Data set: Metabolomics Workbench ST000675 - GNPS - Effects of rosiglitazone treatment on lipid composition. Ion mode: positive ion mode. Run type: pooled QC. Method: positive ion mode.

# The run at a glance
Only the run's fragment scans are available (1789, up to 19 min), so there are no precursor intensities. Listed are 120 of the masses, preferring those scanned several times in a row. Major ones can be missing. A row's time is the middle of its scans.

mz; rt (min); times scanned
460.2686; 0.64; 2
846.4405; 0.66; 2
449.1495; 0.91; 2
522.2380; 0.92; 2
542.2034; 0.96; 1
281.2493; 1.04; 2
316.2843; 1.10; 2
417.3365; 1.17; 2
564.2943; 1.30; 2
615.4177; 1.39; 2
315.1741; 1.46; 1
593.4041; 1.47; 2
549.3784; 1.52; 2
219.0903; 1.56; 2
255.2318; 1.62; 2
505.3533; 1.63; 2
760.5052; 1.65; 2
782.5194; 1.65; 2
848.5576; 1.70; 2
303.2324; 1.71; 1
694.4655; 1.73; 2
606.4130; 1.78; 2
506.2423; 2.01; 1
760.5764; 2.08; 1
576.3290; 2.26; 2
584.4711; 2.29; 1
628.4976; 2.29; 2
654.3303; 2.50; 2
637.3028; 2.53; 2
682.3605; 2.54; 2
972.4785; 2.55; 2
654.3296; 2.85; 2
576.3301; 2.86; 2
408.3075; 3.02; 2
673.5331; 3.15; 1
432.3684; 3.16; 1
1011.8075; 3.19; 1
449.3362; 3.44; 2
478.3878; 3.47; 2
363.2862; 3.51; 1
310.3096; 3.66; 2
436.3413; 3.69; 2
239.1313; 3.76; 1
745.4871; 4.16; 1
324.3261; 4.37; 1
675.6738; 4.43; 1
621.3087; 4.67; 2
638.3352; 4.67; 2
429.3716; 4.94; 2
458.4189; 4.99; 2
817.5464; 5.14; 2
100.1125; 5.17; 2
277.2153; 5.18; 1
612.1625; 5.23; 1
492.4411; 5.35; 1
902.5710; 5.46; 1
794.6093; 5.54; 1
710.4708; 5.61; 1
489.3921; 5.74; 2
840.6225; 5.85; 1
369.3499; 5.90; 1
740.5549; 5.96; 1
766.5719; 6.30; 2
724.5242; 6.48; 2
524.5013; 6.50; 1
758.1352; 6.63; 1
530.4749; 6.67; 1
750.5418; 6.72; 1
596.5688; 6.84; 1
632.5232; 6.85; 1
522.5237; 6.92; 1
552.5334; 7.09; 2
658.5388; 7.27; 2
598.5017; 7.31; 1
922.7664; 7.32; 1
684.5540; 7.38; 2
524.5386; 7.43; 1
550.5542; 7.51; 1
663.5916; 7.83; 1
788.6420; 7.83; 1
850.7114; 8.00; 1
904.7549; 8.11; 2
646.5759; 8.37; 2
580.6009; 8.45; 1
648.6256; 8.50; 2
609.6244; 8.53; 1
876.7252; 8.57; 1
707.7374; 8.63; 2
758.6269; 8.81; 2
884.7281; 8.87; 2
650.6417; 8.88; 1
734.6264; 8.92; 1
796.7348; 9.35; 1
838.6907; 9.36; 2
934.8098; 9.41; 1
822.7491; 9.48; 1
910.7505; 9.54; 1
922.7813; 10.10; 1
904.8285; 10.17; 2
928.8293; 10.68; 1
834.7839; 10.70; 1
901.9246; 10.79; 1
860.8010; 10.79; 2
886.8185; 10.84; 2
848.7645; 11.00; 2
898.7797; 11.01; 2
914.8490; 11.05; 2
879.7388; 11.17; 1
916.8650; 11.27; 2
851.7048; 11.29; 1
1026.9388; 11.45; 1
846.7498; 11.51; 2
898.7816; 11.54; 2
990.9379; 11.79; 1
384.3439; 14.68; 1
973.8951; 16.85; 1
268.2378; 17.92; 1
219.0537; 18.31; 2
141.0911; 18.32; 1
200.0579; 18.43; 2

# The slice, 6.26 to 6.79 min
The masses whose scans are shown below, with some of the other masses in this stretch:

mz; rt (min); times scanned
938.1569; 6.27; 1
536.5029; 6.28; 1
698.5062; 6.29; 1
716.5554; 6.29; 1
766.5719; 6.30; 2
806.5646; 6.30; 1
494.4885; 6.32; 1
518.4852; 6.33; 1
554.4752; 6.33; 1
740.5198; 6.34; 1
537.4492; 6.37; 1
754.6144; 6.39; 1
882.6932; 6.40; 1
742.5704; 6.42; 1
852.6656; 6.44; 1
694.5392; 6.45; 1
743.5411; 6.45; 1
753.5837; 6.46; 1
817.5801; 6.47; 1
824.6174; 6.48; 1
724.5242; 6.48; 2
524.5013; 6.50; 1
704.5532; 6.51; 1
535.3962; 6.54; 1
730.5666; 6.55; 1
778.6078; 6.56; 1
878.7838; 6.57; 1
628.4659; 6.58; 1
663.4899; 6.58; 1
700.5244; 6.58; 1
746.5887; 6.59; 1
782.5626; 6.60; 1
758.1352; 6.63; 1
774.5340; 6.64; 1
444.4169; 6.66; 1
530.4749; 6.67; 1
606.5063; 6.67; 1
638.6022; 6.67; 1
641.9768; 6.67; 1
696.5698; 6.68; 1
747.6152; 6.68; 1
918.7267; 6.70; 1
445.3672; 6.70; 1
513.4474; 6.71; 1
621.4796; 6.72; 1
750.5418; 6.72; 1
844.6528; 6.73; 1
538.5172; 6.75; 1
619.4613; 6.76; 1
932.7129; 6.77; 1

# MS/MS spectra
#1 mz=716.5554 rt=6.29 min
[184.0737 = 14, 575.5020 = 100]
Peaks explained: 575.5020 C37H67O4+, 184.0737 C5H15NO4P+. Probably PC O-32:2, C40H78NO7P, as [M+H]+. Estimated probability 0.77.

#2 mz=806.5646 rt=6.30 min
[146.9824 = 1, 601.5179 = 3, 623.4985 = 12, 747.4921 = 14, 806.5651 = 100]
Assigned ions: 747.4921 C41H73NaO8P+, 146.9824 C2H5NaO4P+. Likely formula C44H82NO8P ([M+Na]+, ion C44H82NNaO8P+). Estimated probability 0.78. Class: Glycerophospholipids.

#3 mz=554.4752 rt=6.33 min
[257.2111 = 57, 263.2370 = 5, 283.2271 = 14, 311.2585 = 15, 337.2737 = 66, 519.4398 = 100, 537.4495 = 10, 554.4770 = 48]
Fragment formulas: 519.4398 C33H59O4+, 337.2737 C21H37O3+, 311.2585 C19H35O3+, 257.2111 C15H29O3+. Lipid: DG 12:0_18:2 (C33H60O5, [M+NH4]+).

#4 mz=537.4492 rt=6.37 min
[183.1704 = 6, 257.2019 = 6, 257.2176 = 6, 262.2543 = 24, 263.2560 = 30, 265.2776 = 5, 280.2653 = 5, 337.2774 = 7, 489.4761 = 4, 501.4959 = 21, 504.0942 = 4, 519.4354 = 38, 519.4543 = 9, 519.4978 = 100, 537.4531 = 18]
Appears at about the same time as scan 3, and together they fit one molecule, C33H60O5, as [M+NH4]+ there and [M+H]+ here. That would make the ion C33H61O5+.

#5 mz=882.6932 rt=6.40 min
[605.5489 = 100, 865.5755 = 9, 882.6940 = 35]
Best ion formula, uncertain: C51H97NO8P+. Estimated probability 0.56.

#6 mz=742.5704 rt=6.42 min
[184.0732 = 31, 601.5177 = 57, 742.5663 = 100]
Assigned product ions: 601.5177 C39H69O4+, 184.0732 C5H15NO4P+. Level 3: PC O-34:3 | C42H80NO7P | [M+H]+.

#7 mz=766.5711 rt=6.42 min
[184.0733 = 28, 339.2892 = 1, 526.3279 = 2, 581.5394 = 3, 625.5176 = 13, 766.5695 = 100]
Peaks explained: 526.3279 C28H49NO6P+, 339.2892 C21H39O3+, 184.0733 C5H15NO4P+. Level 3: PC O-36:5 | C44H80NO7P | [M+H]+.

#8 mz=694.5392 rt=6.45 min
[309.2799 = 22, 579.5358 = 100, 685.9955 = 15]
Candidate ion formulas, none certain: C44H72NO5+, score 0.20.

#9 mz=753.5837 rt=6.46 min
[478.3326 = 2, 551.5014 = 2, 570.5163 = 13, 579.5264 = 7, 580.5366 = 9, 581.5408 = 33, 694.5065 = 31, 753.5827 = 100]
Likely formula C41H83N2O6P ([M+Na]+, ion C41H83N2NaO6P+). Estimated probability 0.79. Class: Sphingolipids.

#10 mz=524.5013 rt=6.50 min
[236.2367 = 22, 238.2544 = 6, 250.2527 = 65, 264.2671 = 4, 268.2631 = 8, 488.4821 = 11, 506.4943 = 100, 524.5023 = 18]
Peaks explained: 506.4943 C33H64NO2+, 488.4821 C33H62NO+, 268.2631 C17H34NO+, 264.2671 C18H34N+, 250.2527 C17H32N+, 236.2367 C16H30N+. A weak lead: Cer 33:1;O2, C33H65NO3, [M+H]+. Estimated probability 0.52.

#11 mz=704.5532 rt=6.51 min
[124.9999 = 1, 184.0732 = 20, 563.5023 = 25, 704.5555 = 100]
Fragment formulas: 563.5023 C36H67O4+, 184.0732 C5H15NO4P+. [M+H]+ of PC O-31:1, C39H78NO7P (rule-based lipid annotation).

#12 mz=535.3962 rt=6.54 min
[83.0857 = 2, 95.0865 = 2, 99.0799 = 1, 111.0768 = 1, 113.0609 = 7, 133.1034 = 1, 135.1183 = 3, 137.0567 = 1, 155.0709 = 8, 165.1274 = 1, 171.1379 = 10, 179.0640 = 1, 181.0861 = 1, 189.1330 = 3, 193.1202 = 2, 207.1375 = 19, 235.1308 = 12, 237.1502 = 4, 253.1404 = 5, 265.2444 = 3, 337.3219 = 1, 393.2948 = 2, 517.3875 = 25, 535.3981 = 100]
Losses from the precursor: H2O to 517.3875. Low-mass fragments fit 155.0709 C8H11O3+, 83.0857 C6H11+.

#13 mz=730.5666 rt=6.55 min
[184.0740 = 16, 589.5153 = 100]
Likely formula C41H80NO7P ([M+H]+, ion C41H81NO7P+). Estimated probability 0.82. Class: Glycerophospholipids. A better scan would help confirm this.

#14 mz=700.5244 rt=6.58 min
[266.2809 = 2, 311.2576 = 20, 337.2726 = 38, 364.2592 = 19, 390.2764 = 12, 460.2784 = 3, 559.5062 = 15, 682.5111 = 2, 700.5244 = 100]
Assigned product ions: 559.5062 C37H67O3+, 364.2592 C18H39NO4P+, 337.2726 C21H37O3+, 311.2576 C19H35O3+. A weak lead: PE O-34:3, C39H74NO7P, [M+H]+. Estimated probability 0.55.

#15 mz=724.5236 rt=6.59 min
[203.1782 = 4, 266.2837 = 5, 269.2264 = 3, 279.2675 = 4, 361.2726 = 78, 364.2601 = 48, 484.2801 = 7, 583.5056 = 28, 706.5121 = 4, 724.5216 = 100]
Neutral losses: C2H8NO4P (phosphoethanolamine) to 583.5056. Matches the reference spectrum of PE O-36:5: C41H74NO7P, ion [M+H]+. Sum composition; the individual chains are not resolved. Belongs to ether phosphatidylethanolamine.

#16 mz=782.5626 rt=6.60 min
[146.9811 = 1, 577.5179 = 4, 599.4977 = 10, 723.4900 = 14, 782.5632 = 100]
Fragments: 723.4900 C39H73NaO8P+, 146.9811 C2H5NaO4P+. Lipid PC 34:1 (C42H82NO8P, [M+Na]+); chains and positions are not fixed. Estimated probability 0.94.

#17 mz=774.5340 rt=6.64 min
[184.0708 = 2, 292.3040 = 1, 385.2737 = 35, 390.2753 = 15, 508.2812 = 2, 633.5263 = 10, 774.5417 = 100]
Fragment formulas: 633.5263 C43H69O3+, 508.2812 C27H43NO6P+, 390.2753 C20H41NO4P+, 385.2737 C25H37O3+. The ion is C45H77NO7P+. Estimated probability 1.00. Class: Glycerophospholipids.

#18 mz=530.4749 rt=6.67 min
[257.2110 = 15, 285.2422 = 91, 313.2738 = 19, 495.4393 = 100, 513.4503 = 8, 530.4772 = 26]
Assigned ions: 495.4393 C31H59O4+, 313.2738 C19H37O3+, 285.2422 C17H33O3+. [M+NH4]+ of DG 14:0_14:0, C31H60O5 (rule-based lipid annotation). Branching and the place of the chain on the backbone are not determined.

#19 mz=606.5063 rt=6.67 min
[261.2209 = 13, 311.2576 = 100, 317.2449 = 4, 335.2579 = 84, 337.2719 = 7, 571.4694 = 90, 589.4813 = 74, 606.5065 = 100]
Assigned ions: 589.4813 C37H65O5+, 571.4694 C37H63O4+, 335.2579 C21H35O3+, 311.2576 C19H35O3+. DG 16:1_18:3, C37H64O5, [M+NH4]+; diacylglycerol by its class-specific fragments.

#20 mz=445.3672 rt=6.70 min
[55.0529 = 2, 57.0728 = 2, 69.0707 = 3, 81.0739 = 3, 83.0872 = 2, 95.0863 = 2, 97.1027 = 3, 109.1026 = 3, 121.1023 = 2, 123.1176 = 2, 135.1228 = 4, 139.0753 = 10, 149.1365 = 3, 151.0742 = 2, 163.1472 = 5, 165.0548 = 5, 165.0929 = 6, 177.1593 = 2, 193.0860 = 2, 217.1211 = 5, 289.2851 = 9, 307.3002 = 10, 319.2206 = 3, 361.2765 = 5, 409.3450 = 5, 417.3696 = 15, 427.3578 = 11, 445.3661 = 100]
Best ion formula, uncertain: C29H49O3+. A better scan would help confirm this.

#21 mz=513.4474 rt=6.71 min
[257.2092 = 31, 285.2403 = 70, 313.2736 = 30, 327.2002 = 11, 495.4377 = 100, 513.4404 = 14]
Elutes with scan 18, and the two masses fit one molecule, C31H60O5, as [M+NH4]+ there and [M+H]+ here. That would make the ion C31H61O5+.

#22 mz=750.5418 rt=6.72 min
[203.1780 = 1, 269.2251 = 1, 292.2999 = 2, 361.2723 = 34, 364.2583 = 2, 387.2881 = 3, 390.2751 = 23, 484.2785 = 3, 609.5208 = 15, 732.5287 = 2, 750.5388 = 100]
Fragments: 390.2751 C20H41NO4P+, 361.2723 C23H37O3+. Likely formula C43H76NO7P ([M+H]+, ion C43H77NO7P+). Estimated probability 0.99. Class: Glycerophospholipids.

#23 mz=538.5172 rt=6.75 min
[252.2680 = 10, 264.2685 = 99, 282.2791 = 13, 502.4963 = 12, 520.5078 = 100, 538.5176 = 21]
Peaks explained: 520.5078 C34H66NO2+, 502.4963 C34H64NO+, 282.2791 C18H36NO+, 264.2685 C18H34N+. The fragments point to ceramide: Cer 18:1;O2/16:0, C34H67NO3, [M+H]+.

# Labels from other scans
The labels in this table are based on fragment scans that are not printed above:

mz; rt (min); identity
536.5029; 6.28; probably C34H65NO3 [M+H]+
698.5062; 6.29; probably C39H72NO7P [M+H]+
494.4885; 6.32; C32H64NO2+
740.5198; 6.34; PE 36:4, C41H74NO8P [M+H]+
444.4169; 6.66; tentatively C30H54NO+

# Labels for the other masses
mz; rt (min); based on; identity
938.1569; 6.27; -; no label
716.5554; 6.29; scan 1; likely PC O-32:2, C40H78NO7P [M+H]+
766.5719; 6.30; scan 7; PC O-36:5, C44H80NO7P [M+H]+
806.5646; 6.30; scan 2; probably C44H82NO8P [M+Na]+
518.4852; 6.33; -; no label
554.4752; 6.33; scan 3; DG 12:0_18:2, C33H60O5 [M+NH4]+
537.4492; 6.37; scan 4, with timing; probably [M+H]+ of the molecule that gives 554.4752 (DG 12:0_18:2)
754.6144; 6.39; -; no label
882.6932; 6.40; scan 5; tentatively C51H97NO8P+
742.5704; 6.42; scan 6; PC O-34:3, C42H80NO7P [M+H]+
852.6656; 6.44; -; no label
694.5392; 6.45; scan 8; no label
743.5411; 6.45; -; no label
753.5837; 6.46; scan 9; probably C41H83N2O6P [M+Na]+
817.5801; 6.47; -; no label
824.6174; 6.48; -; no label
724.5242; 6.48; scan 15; putatively PE O-36:5, C41H74NO7P [M+H]+
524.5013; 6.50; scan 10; tentatively Cer 33:1;O2, C33H65NO3 [M+H]+
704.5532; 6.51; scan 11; PC O-31:1, C39H78NO7P [M+H]+
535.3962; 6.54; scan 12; no label
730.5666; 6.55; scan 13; probably C41H80NO7P [M+H]+
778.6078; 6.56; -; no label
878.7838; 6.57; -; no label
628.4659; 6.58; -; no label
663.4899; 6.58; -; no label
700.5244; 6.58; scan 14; tentatively PE O-34:3, C39H74NO7P [M+H]+
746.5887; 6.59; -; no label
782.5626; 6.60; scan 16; PC 34:1, C42H82NO8P [M+Na]+
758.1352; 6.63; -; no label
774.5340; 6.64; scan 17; C45H77NO7P+
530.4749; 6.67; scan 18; DG 14:0_14:0, C31H60O5 [M+NH4]+
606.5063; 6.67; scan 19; DG 16:1_18:3, C37H64O5 [M+NH4]+
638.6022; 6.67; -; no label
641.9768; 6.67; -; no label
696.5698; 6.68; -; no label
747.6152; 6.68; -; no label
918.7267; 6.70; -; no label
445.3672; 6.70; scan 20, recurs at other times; tentatively C29H49O3+ (perhaps background, or a peak's tail)
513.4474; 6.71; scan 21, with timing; probably [M+H]+ of the molecule that gives 530.4749 (DG 14:0_14:0)
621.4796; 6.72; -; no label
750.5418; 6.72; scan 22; probably C43H76NO7P [M+H]+
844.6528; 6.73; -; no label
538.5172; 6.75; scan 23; Cer 18:1;O2/16:0, C34H67NO3 [M+H]+
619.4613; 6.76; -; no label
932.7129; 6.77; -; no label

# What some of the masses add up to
- At 6.33 min, 2 masses probably come from one molecule, DG 12:0_18:2 (C33H60O5): 554.4752 [M+NH4]+ and 537.4492 [M+H]+.
- At 6.67 min, 2 masses probably come from one molecule, DG 14:0_14:0 (C31H60O5): 530.4749 [M+NH4]+ and 513.4474 [M+H]+.